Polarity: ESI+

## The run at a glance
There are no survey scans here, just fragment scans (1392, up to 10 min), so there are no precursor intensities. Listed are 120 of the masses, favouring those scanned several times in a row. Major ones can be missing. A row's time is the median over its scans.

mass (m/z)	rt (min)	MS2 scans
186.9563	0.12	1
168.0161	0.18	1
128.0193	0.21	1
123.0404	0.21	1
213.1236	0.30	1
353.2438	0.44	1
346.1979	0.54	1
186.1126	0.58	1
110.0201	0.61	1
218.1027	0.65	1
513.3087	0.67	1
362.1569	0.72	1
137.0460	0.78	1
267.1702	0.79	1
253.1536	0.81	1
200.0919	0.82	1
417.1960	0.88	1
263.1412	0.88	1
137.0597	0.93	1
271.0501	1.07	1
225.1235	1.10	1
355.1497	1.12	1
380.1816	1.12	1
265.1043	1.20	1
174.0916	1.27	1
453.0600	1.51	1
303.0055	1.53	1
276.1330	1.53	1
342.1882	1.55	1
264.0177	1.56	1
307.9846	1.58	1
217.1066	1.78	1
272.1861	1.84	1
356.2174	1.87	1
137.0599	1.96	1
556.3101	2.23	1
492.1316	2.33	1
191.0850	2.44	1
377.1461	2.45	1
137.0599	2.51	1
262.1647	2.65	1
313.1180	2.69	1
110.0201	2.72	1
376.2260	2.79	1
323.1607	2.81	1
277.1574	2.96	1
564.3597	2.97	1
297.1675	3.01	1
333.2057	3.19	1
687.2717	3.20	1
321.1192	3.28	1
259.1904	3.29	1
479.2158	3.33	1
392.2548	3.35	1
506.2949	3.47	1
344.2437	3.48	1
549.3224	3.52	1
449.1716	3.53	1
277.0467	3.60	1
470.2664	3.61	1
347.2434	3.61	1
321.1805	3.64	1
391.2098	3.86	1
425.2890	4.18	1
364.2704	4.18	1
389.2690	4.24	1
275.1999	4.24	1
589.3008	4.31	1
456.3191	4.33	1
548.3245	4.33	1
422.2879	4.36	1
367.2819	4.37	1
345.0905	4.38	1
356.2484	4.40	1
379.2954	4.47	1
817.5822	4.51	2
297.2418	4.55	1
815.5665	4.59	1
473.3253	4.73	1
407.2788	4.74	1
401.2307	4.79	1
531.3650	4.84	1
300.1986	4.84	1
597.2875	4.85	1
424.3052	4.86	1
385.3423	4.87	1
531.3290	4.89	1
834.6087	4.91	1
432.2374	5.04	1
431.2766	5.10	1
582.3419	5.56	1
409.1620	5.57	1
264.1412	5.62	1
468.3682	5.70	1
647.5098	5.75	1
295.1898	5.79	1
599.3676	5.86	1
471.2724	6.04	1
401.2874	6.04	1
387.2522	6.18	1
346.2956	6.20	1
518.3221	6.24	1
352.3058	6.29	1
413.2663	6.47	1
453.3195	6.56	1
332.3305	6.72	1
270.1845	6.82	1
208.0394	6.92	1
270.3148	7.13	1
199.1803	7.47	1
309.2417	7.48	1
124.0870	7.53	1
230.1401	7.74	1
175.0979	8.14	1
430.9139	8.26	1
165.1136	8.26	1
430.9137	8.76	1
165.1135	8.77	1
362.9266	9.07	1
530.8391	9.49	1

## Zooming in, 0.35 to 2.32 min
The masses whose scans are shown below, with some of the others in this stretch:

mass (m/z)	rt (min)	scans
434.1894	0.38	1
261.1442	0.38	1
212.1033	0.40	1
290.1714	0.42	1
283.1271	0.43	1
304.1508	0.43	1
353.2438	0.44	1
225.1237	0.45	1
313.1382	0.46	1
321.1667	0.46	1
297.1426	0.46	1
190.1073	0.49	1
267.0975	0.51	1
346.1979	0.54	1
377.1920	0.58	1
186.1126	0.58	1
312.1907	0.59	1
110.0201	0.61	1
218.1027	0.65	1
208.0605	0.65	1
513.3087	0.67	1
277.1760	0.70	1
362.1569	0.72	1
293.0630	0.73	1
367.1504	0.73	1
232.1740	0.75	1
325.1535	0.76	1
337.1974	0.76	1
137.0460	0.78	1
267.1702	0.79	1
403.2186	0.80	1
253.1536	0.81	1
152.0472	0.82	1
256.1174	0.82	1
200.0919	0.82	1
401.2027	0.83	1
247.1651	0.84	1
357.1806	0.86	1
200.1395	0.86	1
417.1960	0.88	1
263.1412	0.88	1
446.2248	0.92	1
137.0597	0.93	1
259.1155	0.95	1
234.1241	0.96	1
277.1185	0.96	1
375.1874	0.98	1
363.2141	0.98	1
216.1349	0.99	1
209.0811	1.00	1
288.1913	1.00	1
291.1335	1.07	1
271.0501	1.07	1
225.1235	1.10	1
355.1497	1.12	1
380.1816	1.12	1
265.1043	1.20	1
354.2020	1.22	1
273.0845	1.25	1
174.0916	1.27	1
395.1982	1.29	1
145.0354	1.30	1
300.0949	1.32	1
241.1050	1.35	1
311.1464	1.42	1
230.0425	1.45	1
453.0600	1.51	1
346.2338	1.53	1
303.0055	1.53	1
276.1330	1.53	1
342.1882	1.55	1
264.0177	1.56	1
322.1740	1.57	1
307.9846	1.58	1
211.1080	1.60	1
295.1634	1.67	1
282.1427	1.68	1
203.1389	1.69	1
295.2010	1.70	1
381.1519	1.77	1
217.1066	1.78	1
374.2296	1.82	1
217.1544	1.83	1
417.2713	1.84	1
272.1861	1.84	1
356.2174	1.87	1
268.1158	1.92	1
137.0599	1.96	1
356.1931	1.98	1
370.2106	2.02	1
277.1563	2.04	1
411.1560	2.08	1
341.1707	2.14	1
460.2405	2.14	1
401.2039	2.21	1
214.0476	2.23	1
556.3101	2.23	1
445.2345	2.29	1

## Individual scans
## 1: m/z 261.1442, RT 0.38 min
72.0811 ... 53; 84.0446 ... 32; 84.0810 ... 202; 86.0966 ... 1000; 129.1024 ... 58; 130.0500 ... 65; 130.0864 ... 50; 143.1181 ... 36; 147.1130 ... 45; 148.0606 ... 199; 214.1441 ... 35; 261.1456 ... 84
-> [M+H]+ of Leu-Glu (C11H20N2O5); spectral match. O=C(O)C(CCC(=O)O)NC(=O)C(N)CC(C)C Regioisomers cannot be ruled out by MS2. Compound class: Organic acids and derivatives / Carboxylic acids and derivatives.
Peak formulas, by exact mass: 72.0811 = C4H10N+ | 84.0446 = C4H6NO+ | 84.0810 = C5H10N+ | 86.0966 = C5H12N+ | 129.1024 = C6H13N2O+ | 130.0500 = C5H8NO3+ | 130.0864 = C6H12NO2+ | 143.1181 = C7H15N2O+ | 147.1130 = C6H15N2O2+ | 148.0606 = C5H10NO4+ | 261.1456 = C11H21N2O5+ precursor

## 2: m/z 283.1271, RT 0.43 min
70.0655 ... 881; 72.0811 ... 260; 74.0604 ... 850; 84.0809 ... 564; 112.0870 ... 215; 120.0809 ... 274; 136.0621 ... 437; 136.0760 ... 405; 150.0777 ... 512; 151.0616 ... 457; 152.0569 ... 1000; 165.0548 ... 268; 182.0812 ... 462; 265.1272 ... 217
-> Elutes with scan 1, and the two masses fit one molecule, C11H20N2O5, as [M+H]+ there and [M+Na]+ here. Going by this scan only: Small ions: 120.0809 C8H10N+, 84.0809 C5H10N+, 74.0604 C3H8NO+, 72.0811 C4H10N+, 70.0655 C4H8N+.

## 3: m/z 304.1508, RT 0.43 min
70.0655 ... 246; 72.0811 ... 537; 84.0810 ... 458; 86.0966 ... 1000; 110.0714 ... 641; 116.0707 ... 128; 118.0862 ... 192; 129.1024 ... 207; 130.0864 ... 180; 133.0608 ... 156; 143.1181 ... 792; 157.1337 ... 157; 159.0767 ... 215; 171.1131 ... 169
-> C12H22N3O6+; most likely C12H21N3O6 as [M+H]+. No structure assigned.
Peak formulas, by exact mass: 70.0655 = C4H8N+ | 72.0811 = C4H10N+ | 84.0810 = C5H10N+ | 86.0966 = C5H12N+ | 110.0714 = C5H8N3+ | 116.0707 = C5H10NO2+ | 118.0862 = C5H12NO2+ | 129.1024 = C6H13N2O+ | 130.0864 = C6H12NO2+ | 133.0608 = C4H9N2O3+ | 143.1181 = C7H15N2O+ | 157.1337 = C8H17N2O+ | 159.0767 = C6H11N2O3+ | 171.1131 = C8H15N2O2+

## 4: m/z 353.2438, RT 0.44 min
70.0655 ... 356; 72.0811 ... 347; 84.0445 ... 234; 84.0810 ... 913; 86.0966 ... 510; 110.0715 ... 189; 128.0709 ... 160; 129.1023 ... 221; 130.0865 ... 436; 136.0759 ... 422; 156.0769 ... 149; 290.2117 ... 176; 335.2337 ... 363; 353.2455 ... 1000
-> C19H33N2O4+; most likely C19H32N2O4 as [M+H]+. No structure assigned.
Peak formulas, by exact mass: 70.0655 = C4H8N+ | 72.0811 = C4H10N+ | 84.0445 = C4H6NO+ | 84.0810 = C5H10N+ | 86.0966 = C5H12N+ | 128.0709 = C6H10NO2+ | 129.1023 = C6H13N2O+ | 130.0865 = C6H12NO2+ | 136.0759 = C8H10NO+ | 290.2117 = C18H28NO2+ (CH5NO2 lost) | 335.2337 = C19H31N2O3+ (H2O lost) | 353.2455 = C19H33N2O4+ precursor

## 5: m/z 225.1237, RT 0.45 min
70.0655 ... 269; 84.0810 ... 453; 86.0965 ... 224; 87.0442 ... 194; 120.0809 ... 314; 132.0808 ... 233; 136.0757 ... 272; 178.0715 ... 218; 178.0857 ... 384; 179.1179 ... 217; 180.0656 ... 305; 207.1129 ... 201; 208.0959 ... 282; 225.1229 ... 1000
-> The ion is C11H17N2O3+. This scan alone may not settle the call.
Peak formulas, by exact mass: 70.0655 = C4H8N+ | 84.0810 = C5H10N+ | 86.0965 = C5H12N+ | 87.0442 = C4H7O2+ | 120.0809 = C8H10N+ | 132.0808 = C9H10N+ (C2H7NO3 lost) | 136.0757 = C8H10NO+ (C3H7NO2 lost) | 178.0857 = C10H12NO2+ (CH5NO lost) | 179.1179 = C10H15N2O+ (CH2O2 lost) | 180.0656 = C9H10NO3+ (C2H7N lost) | 207.1129 = C11H15N2O2+ (H2O lost) | 208.0959 = C11H14NO3+ (NH3 lost) | 225.1229 = C11H17N2O3+ precursor

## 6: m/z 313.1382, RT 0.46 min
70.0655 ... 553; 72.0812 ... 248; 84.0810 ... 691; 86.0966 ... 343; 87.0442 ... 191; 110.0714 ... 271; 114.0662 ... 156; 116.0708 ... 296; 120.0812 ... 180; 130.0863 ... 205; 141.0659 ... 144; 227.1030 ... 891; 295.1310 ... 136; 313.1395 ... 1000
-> Ranked ion formulas (unconfirmed): C14H21N2O6+ 0.80. Top candidate: [M+H]+ of C14H20N2O6. Under C14H21N2O6+: peaks explained: 227.1030 C10H15N2O4+, 141.0659 C6H9N2O2+, 130.0863 C6H12NO2+, 120.0812 C8H10N+, 116.0708 C5H10NO2+, 87.0442 C4H7O2+, 86.0966 C5H12N+, 84.0810 C5H10N+, 72.0812 C4H10N+, 70.0655 C4H8N+.

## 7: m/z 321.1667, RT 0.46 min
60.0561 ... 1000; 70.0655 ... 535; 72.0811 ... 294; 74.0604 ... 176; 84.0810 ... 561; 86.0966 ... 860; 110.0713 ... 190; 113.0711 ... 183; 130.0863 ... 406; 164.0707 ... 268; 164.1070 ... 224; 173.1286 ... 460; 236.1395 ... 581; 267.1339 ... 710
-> Small ions: 113.0711 C5H9N2O+, 110.0713 C5H8N3+, 86.0966 C5H12N+, 84.0810 C5H10N+, 74.0604 C3H8NO+, 72.0811 C4H10N+, 70.0655 C4H8N+. Ranked ion formulas (unconfirmed): C14H21N6O3+ 0.19.

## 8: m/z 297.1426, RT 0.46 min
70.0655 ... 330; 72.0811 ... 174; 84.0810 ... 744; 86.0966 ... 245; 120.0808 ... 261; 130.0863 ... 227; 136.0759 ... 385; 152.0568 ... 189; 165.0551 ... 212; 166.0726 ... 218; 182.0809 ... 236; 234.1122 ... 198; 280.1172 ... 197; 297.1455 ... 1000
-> C14H21N2O5+; most likely C14H20N2O5 as [M+H]+. No structure assigned.
Candidates for C14H20N2O5 [M+H]+, with the chance of each: NCCCC(NC(Cc1ccc(O)cc1)C(=O)O)C(=O)O: 0.44 | something else: 0.56
Peak formulas, by exact mass: 70.0655 = C4H8N+ | 72.0811 = C4H10N+ | 84.0810 = C5H10N+ | 86.0966 = C5H12N+ | 120.0808 = C8H10N+ | 130.0863 = C6H12NO2+ | 136.0759 = C8H10NO+ | 165.0551 = C9H9O3+ | 182.0809 = C9H12NO3+ | 234.1122 = C13H16NO3+ (CH5NO2 lost) | 280.1172 = C14H18NO5+ (NH3 lost) | 297.1455 = C14H21N2O5+ precursor

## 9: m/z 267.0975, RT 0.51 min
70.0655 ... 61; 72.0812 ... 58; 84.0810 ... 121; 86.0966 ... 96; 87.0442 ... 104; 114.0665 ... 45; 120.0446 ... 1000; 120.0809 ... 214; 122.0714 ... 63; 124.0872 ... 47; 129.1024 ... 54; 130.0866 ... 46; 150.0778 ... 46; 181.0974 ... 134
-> [M+H]+ of C12H14N2O5, probably Aminobenzoyl-glutamate, Nc1ccc(C(=O)NC(CCC(=O)O)C(=O)O)cc1.
Candidates for C12H14N2O5 [M+H]+, with the chance of each: Aminobenzoyl-glutamate, Nc1ccc(C(=O)NC(CCC(=O)O)C(=O)O)cc1: 0.75 | something else: 0.25
Peak formulas, by exact mass: 70.0655 = C4H8N+ | 72.0812 = C4H10N+ | 84.0810 = C5H10N+ | 87.0442 = C4H7O2+ | 120.0446 = C7H6NO+ | 120.0809 = C8H10N+ | 130.0866 = C6H12NO2+ | 181.0974 = C9H13N2O2+ (C3H2O3 lost)

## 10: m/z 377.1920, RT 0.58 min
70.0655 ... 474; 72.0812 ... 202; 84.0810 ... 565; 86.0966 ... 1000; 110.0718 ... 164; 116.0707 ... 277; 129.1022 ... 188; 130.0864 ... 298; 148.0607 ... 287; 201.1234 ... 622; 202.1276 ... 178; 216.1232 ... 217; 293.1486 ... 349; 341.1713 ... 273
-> Tentative composition C16H29N2O8+.
Peak formulas, by exact mass: 70.0655 = C4H8N+ | 72.0812 = C4H10N+ | 84.0810 = C5H10N+ | 86.0966 = C5H12N+ | 116.0707 = C5H10NO2+ | 129.1022 = C6H13N2O+ | 130.0864 = C6H12NO2+ | 148.0607 = C5H10NO4+ | 201.1234 = C9H17N2O3+ | 216.1232 = C10H18NO4+ | 293.1486 = C15H21N2O4+ | 341.1713 = C16H25N2O6+ (2 H2O lost)

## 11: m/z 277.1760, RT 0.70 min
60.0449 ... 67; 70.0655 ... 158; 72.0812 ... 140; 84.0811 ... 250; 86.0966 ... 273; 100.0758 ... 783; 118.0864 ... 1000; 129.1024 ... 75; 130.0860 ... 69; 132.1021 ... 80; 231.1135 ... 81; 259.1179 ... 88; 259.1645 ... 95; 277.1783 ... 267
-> C12H25N2O5+; most likely C12H24N2O5 as [M+H]+. No structure assigned. Class: Carboxylic acids and derivatives.
Peak formulas, by exact mass: 60.0449 = C2H6NO+ | 70.0655 = C4H8N+ | 72.0812 = C4H10N+ | 84.0811 = C5H10N+ | 86.0966 = C5H12N+ | 100.0758 = C5H10NO+ | 118.0864 = C5H12NO2+ | 129.1024 = C6H13N2O+ | 130.0860 = C6H12NO2+ | 132.1021 = C6H14NO2+ | 259.1645 = C12H23N2O4+ (H2O lost) | 277.1783 = C12H25N2O5+ precursor

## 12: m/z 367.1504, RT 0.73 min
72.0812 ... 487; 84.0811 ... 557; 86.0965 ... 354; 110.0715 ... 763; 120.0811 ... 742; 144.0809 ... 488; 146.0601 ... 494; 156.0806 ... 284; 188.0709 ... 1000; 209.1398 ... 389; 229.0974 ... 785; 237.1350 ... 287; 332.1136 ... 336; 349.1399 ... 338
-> C17H23N2O7+; most likely C17H22N2O7 as [M+H]+. No structure assigned.
Candidates for C17H22N2O7 [M+H]+, with the chance of each: 1-beta-D-Glucopyranosyl-L-tryptophan, NC(Cc1cn(C2OC(CO)C(O)C(O)C2O)c2ccccc12)C(=O)O: 0.09 | Tryptophan 2-C-mannoside, NC(Cc1c(C2OC(CO)C(O)C(O)C2O)[nH]c2ccccc12)C(=O)O: 0.06 | something else: 0.85
Peak formulas, by exact mass: 72.0812 = C4H10N+ | 84.0811 = C5H10N+ | 86.0965 = C5H12N+ | 120.0811 = C8H10N+ | 144.0809 = C10H10N+ | 146.0601 = C9H8NO+ | 156.0806 = C11H10N+ | 188.0709 = C11H10NO2+ | 229.0974 = C13H13N2O2+ | 237.1350 = C13H19NO3+• | 332.1136 = C17H18NO6+ (H2O + NH3 lost) | 349.1399 = C17H21N2O6+ (H2O lost)

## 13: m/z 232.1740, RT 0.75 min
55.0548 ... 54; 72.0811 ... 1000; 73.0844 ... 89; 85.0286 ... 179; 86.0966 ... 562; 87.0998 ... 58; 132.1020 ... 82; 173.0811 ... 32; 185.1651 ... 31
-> C11H23N2O3+; most likely C11H22N2O3 as [M+H]+. No structure assigned. Class: Carboxylic acids and derivatives. What was isolated is the M+1 isotope of that ion.

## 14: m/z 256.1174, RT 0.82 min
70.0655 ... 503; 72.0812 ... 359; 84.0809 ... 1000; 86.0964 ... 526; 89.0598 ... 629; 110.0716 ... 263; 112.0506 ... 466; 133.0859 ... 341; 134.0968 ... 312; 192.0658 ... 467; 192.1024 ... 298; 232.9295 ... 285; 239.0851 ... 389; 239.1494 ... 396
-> Tentative composition C12H18NO5+. This ion alone may not settle the call.
Peak formulas, by exact mass: 70.0655 = C4H8N+ | 72.0812 = C4H10N+ | 84.0809 = C5H10N+ | 86.0964 = C5H12N+ | 89.0598 = C4H9O2+ | 133.0859 = C6H13O3+ | 134.0968 = C9H12N+ | 192.0658 = C10H10NO3+ | 192.1024 = C11H14NO2+ (CH2O2 + H2O lost)

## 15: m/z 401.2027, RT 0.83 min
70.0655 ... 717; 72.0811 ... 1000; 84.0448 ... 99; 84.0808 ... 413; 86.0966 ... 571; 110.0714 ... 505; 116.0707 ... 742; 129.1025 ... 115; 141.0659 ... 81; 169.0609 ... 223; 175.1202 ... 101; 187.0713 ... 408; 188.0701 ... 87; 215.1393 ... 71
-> C17H29N4O7+; most likely C17H28N4O7 as [M+H]+. No structure assigned.
Candidates for C17H28N4O7 [M+H]+, with the chance of each: CC(C)C(NC(=O)CNC(=O)C(N)CCC(=O)O)C(=O)N1CCCC1C(=O)O (in silico): 0.19 | something else: 0.81
Peak formulas, by exact mass: 70.0655 = C4H8N+ | 72.0811 = C4H10N+ | 84.0448 = C4H6NO+ | 84.0808 = C5H10N+ | 86.0966 = C5H12N+ | 110.0714 = C5H8N3+ | 116.0707 = C5H10NO2+ | 129.1025 = C6H13N2O+ | 141.0659 = C6H9N2O2+ | 169.0609 = C7H9N2O3+ | 187.0713 = C7H11N2O4+ | 188.0701 = C11H10NO2+ | 215.1393 = C10H19N2O3+

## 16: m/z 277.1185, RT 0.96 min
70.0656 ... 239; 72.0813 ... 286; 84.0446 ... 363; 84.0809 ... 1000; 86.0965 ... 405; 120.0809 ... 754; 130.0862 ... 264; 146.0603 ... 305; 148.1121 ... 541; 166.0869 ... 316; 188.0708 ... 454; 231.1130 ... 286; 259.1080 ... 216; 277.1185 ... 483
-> C14H17N2O4+; most likely C14H16N2O4 as [M+H]+. No structure assigned.
Peak formulas, by exact mass: 70.0656 = C4H8N+ | 72.0813 = C4H10N+ | 84.0446 = C4H6NO+ | 84.0809 = C5H10N+ | 86.0965 = C5H12N+ | 120.0809 = C8H10N+ | 130.0862 = C6H12NO2+ | 146.0603 = C9H8NO+ | 148.1121 = C10H14N+ | 166.0869 = C9H12NO2+ | 188.0708 = C11H10NO2+ (C3H7NO2 lost) | 231.1130 = C13H15N2O2+ (CH2O2 lost) | 259.1080 = C14H15N2O3+ (H2O lost) | 277.1185 = C14H17N2O4+ precursor

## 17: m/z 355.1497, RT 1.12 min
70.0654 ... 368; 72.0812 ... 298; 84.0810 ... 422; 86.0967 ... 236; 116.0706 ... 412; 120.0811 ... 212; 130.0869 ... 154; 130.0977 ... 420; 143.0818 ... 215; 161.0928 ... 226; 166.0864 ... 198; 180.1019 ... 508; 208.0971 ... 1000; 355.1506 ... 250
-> Small ions: 143.0818 C6H11N2O2+, 130.0869 C6H12NO2+, 120.0811 C8H10N+, 116.0706 C5H10NO2+, 86.0967 C5H12N+, 84.0810 C5H10N+, 72.0812 C4H10N+, 70.0654 C4H8N+.

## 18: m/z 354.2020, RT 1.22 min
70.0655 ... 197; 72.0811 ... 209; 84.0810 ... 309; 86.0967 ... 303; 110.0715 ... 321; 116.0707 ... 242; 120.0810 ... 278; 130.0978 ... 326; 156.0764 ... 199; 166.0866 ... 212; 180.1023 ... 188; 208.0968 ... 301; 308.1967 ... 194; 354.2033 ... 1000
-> C17H28N3O5+; most likely C17H27N3O5 as [M+H]+. No structure assigned.
Peak formulas, by exact mass: 70.0655 = C4H8N+ | 72.0811 = C4H10N+ | 84.0810 = C5H10N+ | 86.0967 = C5H12N+ | 110.0715 = C5H8N3+ | 116.0707 = C5H10NO2+ | 120.0810 = C8H10N+ | 130.0978 = C5H12N3O+ | 156.0764 = C6H10N3O2+ | 166.0866 = C9H12NO2+ | 180.1023 = C10H14NO2+ | 208.0968 = C11H14NO3+ | 308.1967 = C16H26N3O3+ (CH2O2 lost) | 354.2033 = C17H28N3O5+ precursor

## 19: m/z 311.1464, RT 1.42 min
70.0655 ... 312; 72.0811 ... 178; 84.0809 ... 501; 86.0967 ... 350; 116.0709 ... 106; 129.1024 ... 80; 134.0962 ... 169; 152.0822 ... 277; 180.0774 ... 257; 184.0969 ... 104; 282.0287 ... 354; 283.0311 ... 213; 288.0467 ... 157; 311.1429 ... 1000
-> Small ions: 134.0962 C9H12N+, 116.0709 C5H10NO2+, 86.0967 C5H12N+, 84.0809 C5H10N+, 72.0811 C4H10N+, 70.0655 C4H8N+.

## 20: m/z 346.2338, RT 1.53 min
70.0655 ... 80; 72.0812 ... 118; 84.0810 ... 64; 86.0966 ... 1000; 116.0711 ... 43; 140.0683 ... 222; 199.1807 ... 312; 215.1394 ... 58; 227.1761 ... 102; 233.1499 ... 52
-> C16H32N3O5+; most likely C16H31N3O5 as [M+H]+. No structure assigned. Class: Polypeptides.
Peak formulas, by exact mass: 70.0655 = C4H8N+ | 72.0812 = C4H10N+ | 84.0810 = C5H10N+ | 86.0966 = C5H12N+ | 116.0711 = C5H10NO2+ | 199.1807 = C11H23N2O+ | 215.1394 = C10H19N2O3+ | 227.1761 = C12H23N2O2+ | 233.1499 = C10H21N2O4+

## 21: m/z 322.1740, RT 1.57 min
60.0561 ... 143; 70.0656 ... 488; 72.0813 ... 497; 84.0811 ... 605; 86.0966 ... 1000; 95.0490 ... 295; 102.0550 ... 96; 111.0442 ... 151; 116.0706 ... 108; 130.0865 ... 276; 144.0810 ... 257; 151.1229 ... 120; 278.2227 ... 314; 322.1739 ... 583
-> Tentatively Ala-Pro-Ile, CCC(C)C(NC(=O)C1CCCN1C(=O)C(C)N)C(=O)O or a related isomer (C14H25N3O4, [M+Na]+). This ion alone may not settle the call.
Peak formulas, by exact mass: 70.0656 = C4H8N+ | 72.0813 = C4H10N+ | 84.0811 = C5H10N+ | 86.0966 = C5H12N+ | 95.0490 = C6H7O+ | 102.0550 = C4H8NO2+ | 111.0442 = C6H7O2+ | 116.0706 = C5H10NO2+ | 130.0865 = C6H12NO2+ | 144.0810 = C10H10N+ | 151.1229 = C9H15N2+ | 322.1739 = C14H25N3NaO4+ precursor

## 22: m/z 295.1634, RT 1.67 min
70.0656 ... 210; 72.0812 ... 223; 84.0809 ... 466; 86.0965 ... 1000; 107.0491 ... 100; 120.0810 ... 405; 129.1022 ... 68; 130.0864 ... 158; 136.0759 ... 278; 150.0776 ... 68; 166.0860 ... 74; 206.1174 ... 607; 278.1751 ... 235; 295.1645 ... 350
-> C15H23N2O4+; most likely C15H22N2O4 as [M+H]+. No structure assigned. Class: Carboxylic acids and derivatives.
Candidates for C15H22N2O4 [M+H]+, with the chance of each: Ile-Tyr, CCC(C)C(N)C(=O)NC(Cc1ccc(O)cc1)C(=O)O: 0.07 | H-Leu-Tyr-OH, CC(C)CC(N)C(=O)NC(Cc1ccc(O)cc1)C(=O)O: 0.05 | something else: 0.88
Peak formulas, by exact mass: 70.0656 = C4H8N+ | 72.0812 = C4H10N+ | 84.0809 = C5H10N+ | 86.0965 = C5H12N+ | 107.0491 = C7H7O+ | 120.0810 = C8H10N+ | 129.1022 = C6H13N2O+ | 130.0864 = C6H12NO2+ | 136.0759 = C8H10NO+ | 166.0860 = C9H12NO2+ | 206.1174 = C12H16NO2+ (C3H7NO2 lost) | 295.1645 = C15H23N2O4+ precursor

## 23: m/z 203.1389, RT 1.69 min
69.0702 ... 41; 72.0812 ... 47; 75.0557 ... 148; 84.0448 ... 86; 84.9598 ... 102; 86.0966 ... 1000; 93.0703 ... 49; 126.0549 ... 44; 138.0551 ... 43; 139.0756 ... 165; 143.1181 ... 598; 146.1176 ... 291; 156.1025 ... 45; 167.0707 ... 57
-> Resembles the [M+H]+ spectrum of Gly-Ile (CCC(C)C(NC(=O)CN)C(=O)O, m/z 189.1234); the precursor differs by +CH2. Likely C9H18N2O3, observed as [M+H]+. The link is tentative.
Peak formulas, by exact mass: 69.0702 = C5H9+ | 72.0812 = C4H10N+ | 75.0557 = C2H7N2O+ | 84.0448 = C4H6NO+ | 86.0966 = C5H12N+ | 143.1181 = C7H15N2O+ (C2H4O2 lost) | 146.1176 = C7H16NO2+ (C2H3NO lost)

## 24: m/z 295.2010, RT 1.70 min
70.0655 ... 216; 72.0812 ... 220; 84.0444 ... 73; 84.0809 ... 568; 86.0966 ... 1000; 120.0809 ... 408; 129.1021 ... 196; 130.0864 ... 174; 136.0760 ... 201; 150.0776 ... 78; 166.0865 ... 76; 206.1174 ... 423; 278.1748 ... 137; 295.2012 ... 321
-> Tentative composition C16H27N2O3+.
Peak formulas, by exact mass: 70.0655 = C4H8N+ | 72.0812 = C4H10N+ | 84.0444 = C4H6NO+ | 84.0809 = C5H10N+ | 86.0966 = C5H12N+ | 120.0809 = C8H10N+ | 129.1021 = C6H13N2O+ | 130.0864 = C6H12NO2+ | 136.0760 = C8H10NO+ | 166.0865 = C9H12NO2+ | 206.1174 = C12H16NO2+ (C4H11NO lost) | 278.1748 = C16H24NO3+ (NH3 lost) | 295.2012 = C16H27N2O3+ precursor

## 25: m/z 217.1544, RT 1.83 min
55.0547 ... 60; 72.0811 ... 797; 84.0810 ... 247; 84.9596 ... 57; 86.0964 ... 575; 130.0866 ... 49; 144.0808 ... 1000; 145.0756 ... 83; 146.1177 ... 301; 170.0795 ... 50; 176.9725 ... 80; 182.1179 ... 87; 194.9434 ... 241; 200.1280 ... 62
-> C10H21N2O3+; most likely C10H20N2O3 as [M+H]+. No structure assigned. Class: Carboxylic acids and derivatives.
Candidates for C10H20N2O3 [M+H]+, with the chance of each: Valylvaline, CC(C)C(N)C(=O)NC(C(=O)O)C(C)C: 0.17 | something else: 0.83
Peak formulas, by exact mass: 55.0547 = C4H7+ | 72.0811 = C4H10N+ | 84.0810 = C5H10N+ | 86.0964 = C5H12N+ | 130.0866 = C6H12NO2+ (C4H9NO lost) | 146.1177 = C7H16NO2+ (C3H5NO lost) | 182.1179 = C10H16NO2+ (H2O + NH3 lost) | 200.1280 = C10H18NO3+ (NH3 lost)

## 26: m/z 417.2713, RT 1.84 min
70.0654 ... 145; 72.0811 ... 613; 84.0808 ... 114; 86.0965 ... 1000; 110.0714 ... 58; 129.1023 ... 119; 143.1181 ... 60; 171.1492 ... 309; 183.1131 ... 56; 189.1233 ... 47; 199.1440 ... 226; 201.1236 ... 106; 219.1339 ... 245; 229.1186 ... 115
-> C19H37N4O6+; most likely C19H36N4O6 as [M+H]+. No structure assigned. Class: Polypeptides.
Candidates for C19H36N4O6 [M+H]+, with the chance of each: CCC(C)C(NC(=O)C(NC(=O)C(N)C(C)C)C(C)C)C(=O)NC(CO)C(=O)O (in silico): 0.08 | CC(C)CC(NC(=O)C(NC(=O)C(N)C(C)C)C(C)C)C(=O)NC(CO)C(=O)O (in silico): 0.03 | something else: 0.89
Peak formulas, by exact mass: 70.0654 = C4H8N+ | 72.0811 = C4H10N+ | 84.0808 = C5H10N+ | 86.0965 = C5H12N+ | 110.0714 = C5H8N3+ | 129.1023 = C6H13N2O+ | 143.1181 = C7H15N2O+ | 171.1492 = C9H19N2O+ | 183.1131 = C9H15N2O2+ | 189.1233 = C8H17N2O3+ | 199.1440 = C10H19N2O2+ | 201.1236 = C9H17N2O3+ | 219.1339 = C9H19N2O4+ | 229.1186 = C10H17N2O4+

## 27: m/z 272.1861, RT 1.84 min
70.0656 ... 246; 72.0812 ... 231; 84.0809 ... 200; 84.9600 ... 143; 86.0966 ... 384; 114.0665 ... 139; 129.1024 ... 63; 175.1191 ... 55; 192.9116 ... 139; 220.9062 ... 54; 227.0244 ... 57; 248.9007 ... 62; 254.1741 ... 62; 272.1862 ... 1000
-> Tentative composition C14H26NO4+. Class: Carboxylic acids and derivatives.
Peak formulas, by exact mass: 70.0656 = C4H8N+ | 72.0812 = C4H10N+ | 84.0809 = C5H10N+ | 86.0966 = C5H12N+ | 254.1741 = C14H24NO3+ (H2O lost) | 272.1862 = C14H26NO4+ precursor

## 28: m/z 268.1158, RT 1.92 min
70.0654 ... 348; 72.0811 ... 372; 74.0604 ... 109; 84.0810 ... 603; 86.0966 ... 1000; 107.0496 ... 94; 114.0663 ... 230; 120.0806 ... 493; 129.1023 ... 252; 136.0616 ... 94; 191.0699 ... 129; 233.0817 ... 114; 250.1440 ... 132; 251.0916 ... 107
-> Small ions: 120.0806 C8H10N+, 86.0966 C5H12N+, 84.0810 C5H10N+, 74.0604 C3H8NO+, 72.0811 C4H10N+, 70.0654 C4H8N+.

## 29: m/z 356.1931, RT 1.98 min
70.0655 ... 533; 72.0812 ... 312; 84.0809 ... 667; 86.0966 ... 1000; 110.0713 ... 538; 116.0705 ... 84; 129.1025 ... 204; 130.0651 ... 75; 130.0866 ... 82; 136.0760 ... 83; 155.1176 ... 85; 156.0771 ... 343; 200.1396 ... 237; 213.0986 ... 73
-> Small ions: 136.0760 C8H10NO+, 130.0866 C6H12NO2+, 130.0651 C9H8N+, 129.1025 C6H13N2O+, 116.0705 C5H10NO2+, 86.0966 C5H12N+, 84.0809 C5H10N+, 72.0812 C4H10N+, 70.0655 C4H8N+. Ranked ion formulas (unconfirmed): C15H26N5O5+ 0.25.

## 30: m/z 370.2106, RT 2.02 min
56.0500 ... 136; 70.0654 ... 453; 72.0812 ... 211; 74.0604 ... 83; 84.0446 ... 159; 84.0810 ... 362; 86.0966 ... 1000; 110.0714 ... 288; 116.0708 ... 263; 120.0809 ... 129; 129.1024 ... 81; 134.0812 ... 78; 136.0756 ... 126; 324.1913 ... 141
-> Small ions: 134.0812 C5H12NO3+, 120.0809 C8H10N+, 116.0708 C5H10NO2+, 86.0966 C5H12N+, 84.0810 C5H10N+, 84.0446 C4H6NO+, 74.0604 C3H8NO+, 72.0812 C4H10N+, 70.0654 C4H8N+, 56.0500 C3H6N+.

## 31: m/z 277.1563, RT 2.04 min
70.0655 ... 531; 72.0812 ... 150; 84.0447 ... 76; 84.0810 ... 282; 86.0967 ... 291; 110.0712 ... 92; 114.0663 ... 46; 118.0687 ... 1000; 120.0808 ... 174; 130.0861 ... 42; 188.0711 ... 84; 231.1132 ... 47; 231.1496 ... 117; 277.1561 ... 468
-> C12H25N2O3S+; most likely C12H24N2O3S as [M+H]+. No structure assigned. Class: Carboxylic acids and derivatives.
Peak formulas, by exact mass: 70.0655 = C4H8N+ | 72.0812 = C4H10N+ | 84.0447 = C4H6NO+ | 84.0810 = C5H10N+ | 86.0967 = C5H12N+ | 118.0687 = C5H12NS+ | 120.0808 = C8H10N+ | 130.0861 = C6H12NO2+ | 277.1561 = C12H25N2O3S+ precursor

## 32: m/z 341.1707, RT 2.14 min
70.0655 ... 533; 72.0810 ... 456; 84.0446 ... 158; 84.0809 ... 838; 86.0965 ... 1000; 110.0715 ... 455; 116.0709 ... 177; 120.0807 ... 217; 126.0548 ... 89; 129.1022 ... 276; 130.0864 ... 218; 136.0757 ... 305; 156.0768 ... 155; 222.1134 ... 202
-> C16H25N2O6+; most likely C16H24N2O6 as [M+H]+. No structure assigned.
Candidates for C16H24N2O6 [M+H]+, with the chance of each: Miridesap, O=C(O)C1CCCN1C(=O)CCCCC(=O)N1CCCC1C(=O)O: 0.11 | something else: 0.89
Peak formulas, by exact mass: 70.0655 = C4H8N+ | 72.0810 = C4H10N+ | 84.0446 = C4H6NO+ | 84.0809 = C5H10N+ | 86.0965 = C5H12N+ | 116.0709 = C5H10NO2+ | 120.0807 = C8H10N+ | 126.0548 = C6H8NO2+ | 129.1022 = C6H13N2O+ | 130.0864 = C6H12NO2+ | 136.0757 = C8H10NO+ | 222.1134 = C12H16NO3+

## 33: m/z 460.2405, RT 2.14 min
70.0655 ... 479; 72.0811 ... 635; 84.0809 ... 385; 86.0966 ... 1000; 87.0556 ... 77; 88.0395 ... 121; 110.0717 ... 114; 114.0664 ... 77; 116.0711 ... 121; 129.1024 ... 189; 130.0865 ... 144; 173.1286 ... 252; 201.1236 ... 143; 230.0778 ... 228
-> C19H34N5O8+; most likely C19H33N5O8 as [M+H]+. No structure assigned.
Peak formulas, by exact mass: 70.0655 = C4H8N+ | 72.0811 = C4H10N+ | 84.0809 = C5H10N+ | 86.0966 = C5H12N+ | 87.0556 = C3H7N2O+ | 88.0395 = C3H6NO2+ | 110.0717 = C5H8N3+ | 114.0664 = C4H8N3O+ | 116.0711 = C5H10NO2+ | 129.1024 = C6H13N2O+ | 130.0865 = C6H12NO2+ | 173.1286 = C8H17N2O2+ | 201.1236 = C9H17N2O3+ | 230.0778 = C8H12N3O5+

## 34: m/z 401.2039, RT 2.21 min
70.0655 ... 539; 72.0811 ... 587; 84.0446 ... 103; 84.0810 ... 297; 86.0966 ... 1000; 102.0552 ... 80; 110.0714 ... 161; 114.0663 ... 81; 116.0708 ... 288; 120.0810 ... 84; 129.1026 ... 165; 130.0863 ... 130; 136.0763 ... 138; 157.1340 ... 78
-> Small ions: 157.1340 C8H17N2O+, 136.0763 C8H10NO+, 129.1026 C6H13N2O+, 120.0810 C8H10N+, 116.0708 C5H10NO2+, 102.0552 C4H8NO2+, 86.0966 C5H12N+, 84.0810 C5H10N+, 84.0446 C4H6NO+, 72.0811 C4H10N+, 70.0655 C4H8N+.

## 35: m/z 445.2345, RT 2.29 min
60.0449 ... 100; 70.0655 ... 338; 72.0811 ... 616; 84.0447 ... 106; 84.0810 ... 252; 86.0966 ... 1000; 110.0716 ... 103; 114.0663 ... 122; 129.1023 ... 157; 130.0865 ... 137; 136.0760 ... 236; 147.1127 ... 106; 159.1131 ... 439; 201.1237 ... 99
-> Small ions: 159.1131 C7H15N2O2+, 147.1127 C6H15N2O2+, 136.0760 C8H10NO+, 86.0966 C5H12N+, 84.0810 C5H10N+, 84.0447 C4H6NO+, 72.0811 C4H10N+, 70.0655 C4H8N+, 60.0449 C2H6NO+. Ranked ion formulas (unconfirmed): C24H33N2O6+ 0.13.

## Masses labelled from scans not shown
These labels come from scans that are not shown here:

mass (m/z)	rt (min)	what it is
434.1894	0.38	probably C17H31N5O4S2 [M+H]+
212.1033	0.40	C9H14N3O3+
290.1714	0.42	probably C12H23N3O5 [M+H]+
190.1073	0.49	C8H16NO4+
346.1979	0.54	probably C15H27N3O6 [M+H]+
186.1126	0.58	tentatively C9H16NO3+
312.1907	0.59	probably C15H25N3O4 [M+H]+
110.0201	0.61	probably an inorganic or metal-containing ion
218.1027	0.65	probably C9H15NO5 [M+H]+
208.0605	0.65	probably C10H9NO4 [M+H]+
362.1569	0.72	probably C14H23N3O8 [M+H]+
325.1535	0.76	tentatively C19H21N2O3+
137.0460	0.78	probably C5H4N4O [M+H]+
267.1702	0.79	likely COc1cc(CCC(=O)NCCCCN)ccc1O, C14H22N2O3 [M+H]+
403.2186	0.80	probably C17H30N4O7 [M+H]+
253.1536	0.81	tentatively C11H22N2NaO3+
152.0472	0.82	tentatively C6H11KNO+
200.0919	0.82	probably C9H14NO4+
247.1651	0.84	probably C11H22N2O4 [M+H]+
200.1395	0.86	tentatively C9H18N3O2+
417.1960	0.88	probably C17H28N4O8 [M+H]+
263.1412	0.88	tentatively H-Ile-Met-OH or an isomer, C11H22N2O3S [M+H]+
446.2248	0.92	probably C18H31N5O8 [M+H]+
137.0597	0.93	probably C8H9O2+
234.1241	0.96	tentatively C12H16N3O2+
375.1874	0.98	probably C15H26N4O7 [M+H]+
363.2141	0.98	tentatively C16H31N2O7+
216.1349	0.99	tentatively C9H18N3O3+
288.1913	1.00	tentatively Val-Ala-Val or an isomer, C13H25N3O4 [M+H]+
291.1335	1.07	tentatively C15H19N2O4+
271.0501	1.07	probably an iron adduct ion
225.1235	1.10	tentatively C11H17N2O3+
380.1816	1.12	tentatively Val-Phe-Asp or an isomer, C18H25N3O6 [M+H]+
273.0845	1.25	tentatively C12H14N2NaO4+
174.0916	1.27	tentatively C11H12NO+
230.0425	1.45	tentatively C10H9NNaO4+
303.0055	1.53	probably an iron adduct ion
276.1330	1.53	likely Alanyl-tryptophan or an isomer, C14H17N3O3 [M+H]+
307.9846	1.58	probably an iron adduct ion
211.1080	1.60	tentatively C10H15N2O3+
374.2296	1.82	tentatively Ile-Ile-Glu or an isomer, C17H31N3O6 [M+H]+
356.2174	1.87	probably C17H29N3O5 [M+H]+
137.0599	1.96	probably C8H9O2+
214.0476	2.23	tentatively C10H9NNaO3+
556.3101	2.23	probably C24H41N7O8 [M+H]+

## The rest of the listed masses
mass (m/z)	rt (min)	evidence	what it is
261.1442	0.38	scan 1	putatively Leu-Glu or an isomer, C11H20N2O5 [M+H]+
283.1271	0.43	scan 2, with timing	probably [M+Na]+ of the molecule that gives 261.1442 (putatively Leu-Glu or an isomer)
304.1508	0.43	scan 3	probably C12H21N3O6 [M+H]+
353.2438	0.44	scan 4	probably C19H32N2O4 [M+H]+
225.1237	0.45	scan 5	probably C11H17N2O3+
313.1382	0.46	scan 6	not assigned
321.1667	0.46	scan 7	not assigned
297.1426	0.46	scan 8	probably C14H20N2O5 [M+H]+
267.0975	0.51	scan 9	likely Aminobenzoyl-glutamate, C12H14N2O5 [M+H]+
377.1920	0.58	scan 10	tentatively C16H29N2O8+
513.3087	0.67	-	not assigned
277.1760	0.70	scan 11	probably C12H24N2O5 [M+H]+
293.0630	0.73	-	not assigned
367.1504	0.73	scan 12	probably C17H22N2O7 [M+H]+
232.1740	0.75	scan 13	perhaps an isotope peak of C11H23N2O3+
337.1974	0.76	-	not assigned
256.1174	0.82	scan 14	tentatively C12H18NO5+
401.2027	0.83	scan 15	probably C17H28N4O7 [M+H]+
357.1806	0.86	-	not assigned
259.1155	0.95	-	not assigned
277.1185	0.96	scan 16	probably C14H16N2O4 [M+H]+
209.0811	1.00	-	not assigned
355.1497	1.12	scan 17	not assigned
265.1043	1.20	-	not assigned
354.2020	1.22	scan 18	probably C17H27N3O5 [M+H]+
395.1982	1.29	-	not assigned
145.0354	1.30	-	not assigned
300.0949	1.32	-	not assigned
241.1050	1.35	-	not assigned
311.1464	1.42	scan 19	not assigned
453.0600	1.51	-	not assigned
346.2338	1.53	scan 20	probably C16H31N3O5 [M+H]+
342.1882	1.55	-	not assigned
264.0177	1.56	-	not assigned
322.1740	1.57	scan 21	tentatively Ala-Pro-Ile or an isomer, C14H25N3O4 [M+Na]+
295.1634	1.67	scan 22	probably C15H22N2O4 [M+H]+
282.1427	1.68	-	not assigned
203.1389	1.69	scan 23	probably C9H18N2O3 [M+H]+
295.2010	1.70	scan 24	tentatively C16H27N2O3+
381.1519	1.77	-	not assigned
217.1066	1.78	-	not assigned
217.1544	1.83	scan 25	probably C10H20N2O3 [M+H]+
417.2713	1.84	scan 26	probably C19H36N4O6 [M+H]+
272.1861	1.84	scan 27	tentatively C14H26NO4+
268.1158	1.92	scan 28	not assigned
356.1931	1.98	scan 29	not assigned
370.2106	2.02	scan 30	not assigned
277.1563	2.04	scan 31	probably C12H24N2O3S [M+H]+
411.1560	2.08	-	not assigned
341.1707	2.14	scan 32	probably C16H24N2O6 [M+H]+
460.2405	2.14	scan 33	probably C19H33N5O8 [M+H]+
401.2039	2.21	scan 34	not assigned
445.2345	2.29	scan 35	not assigned

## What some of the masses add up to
- At 0.38 min, 2 masses probably come from one molecule, putatively Leu-Glu or an isomer (C11H20N2O5): 261.1442 [M+H]+ and 283.1271 [M+Na]+.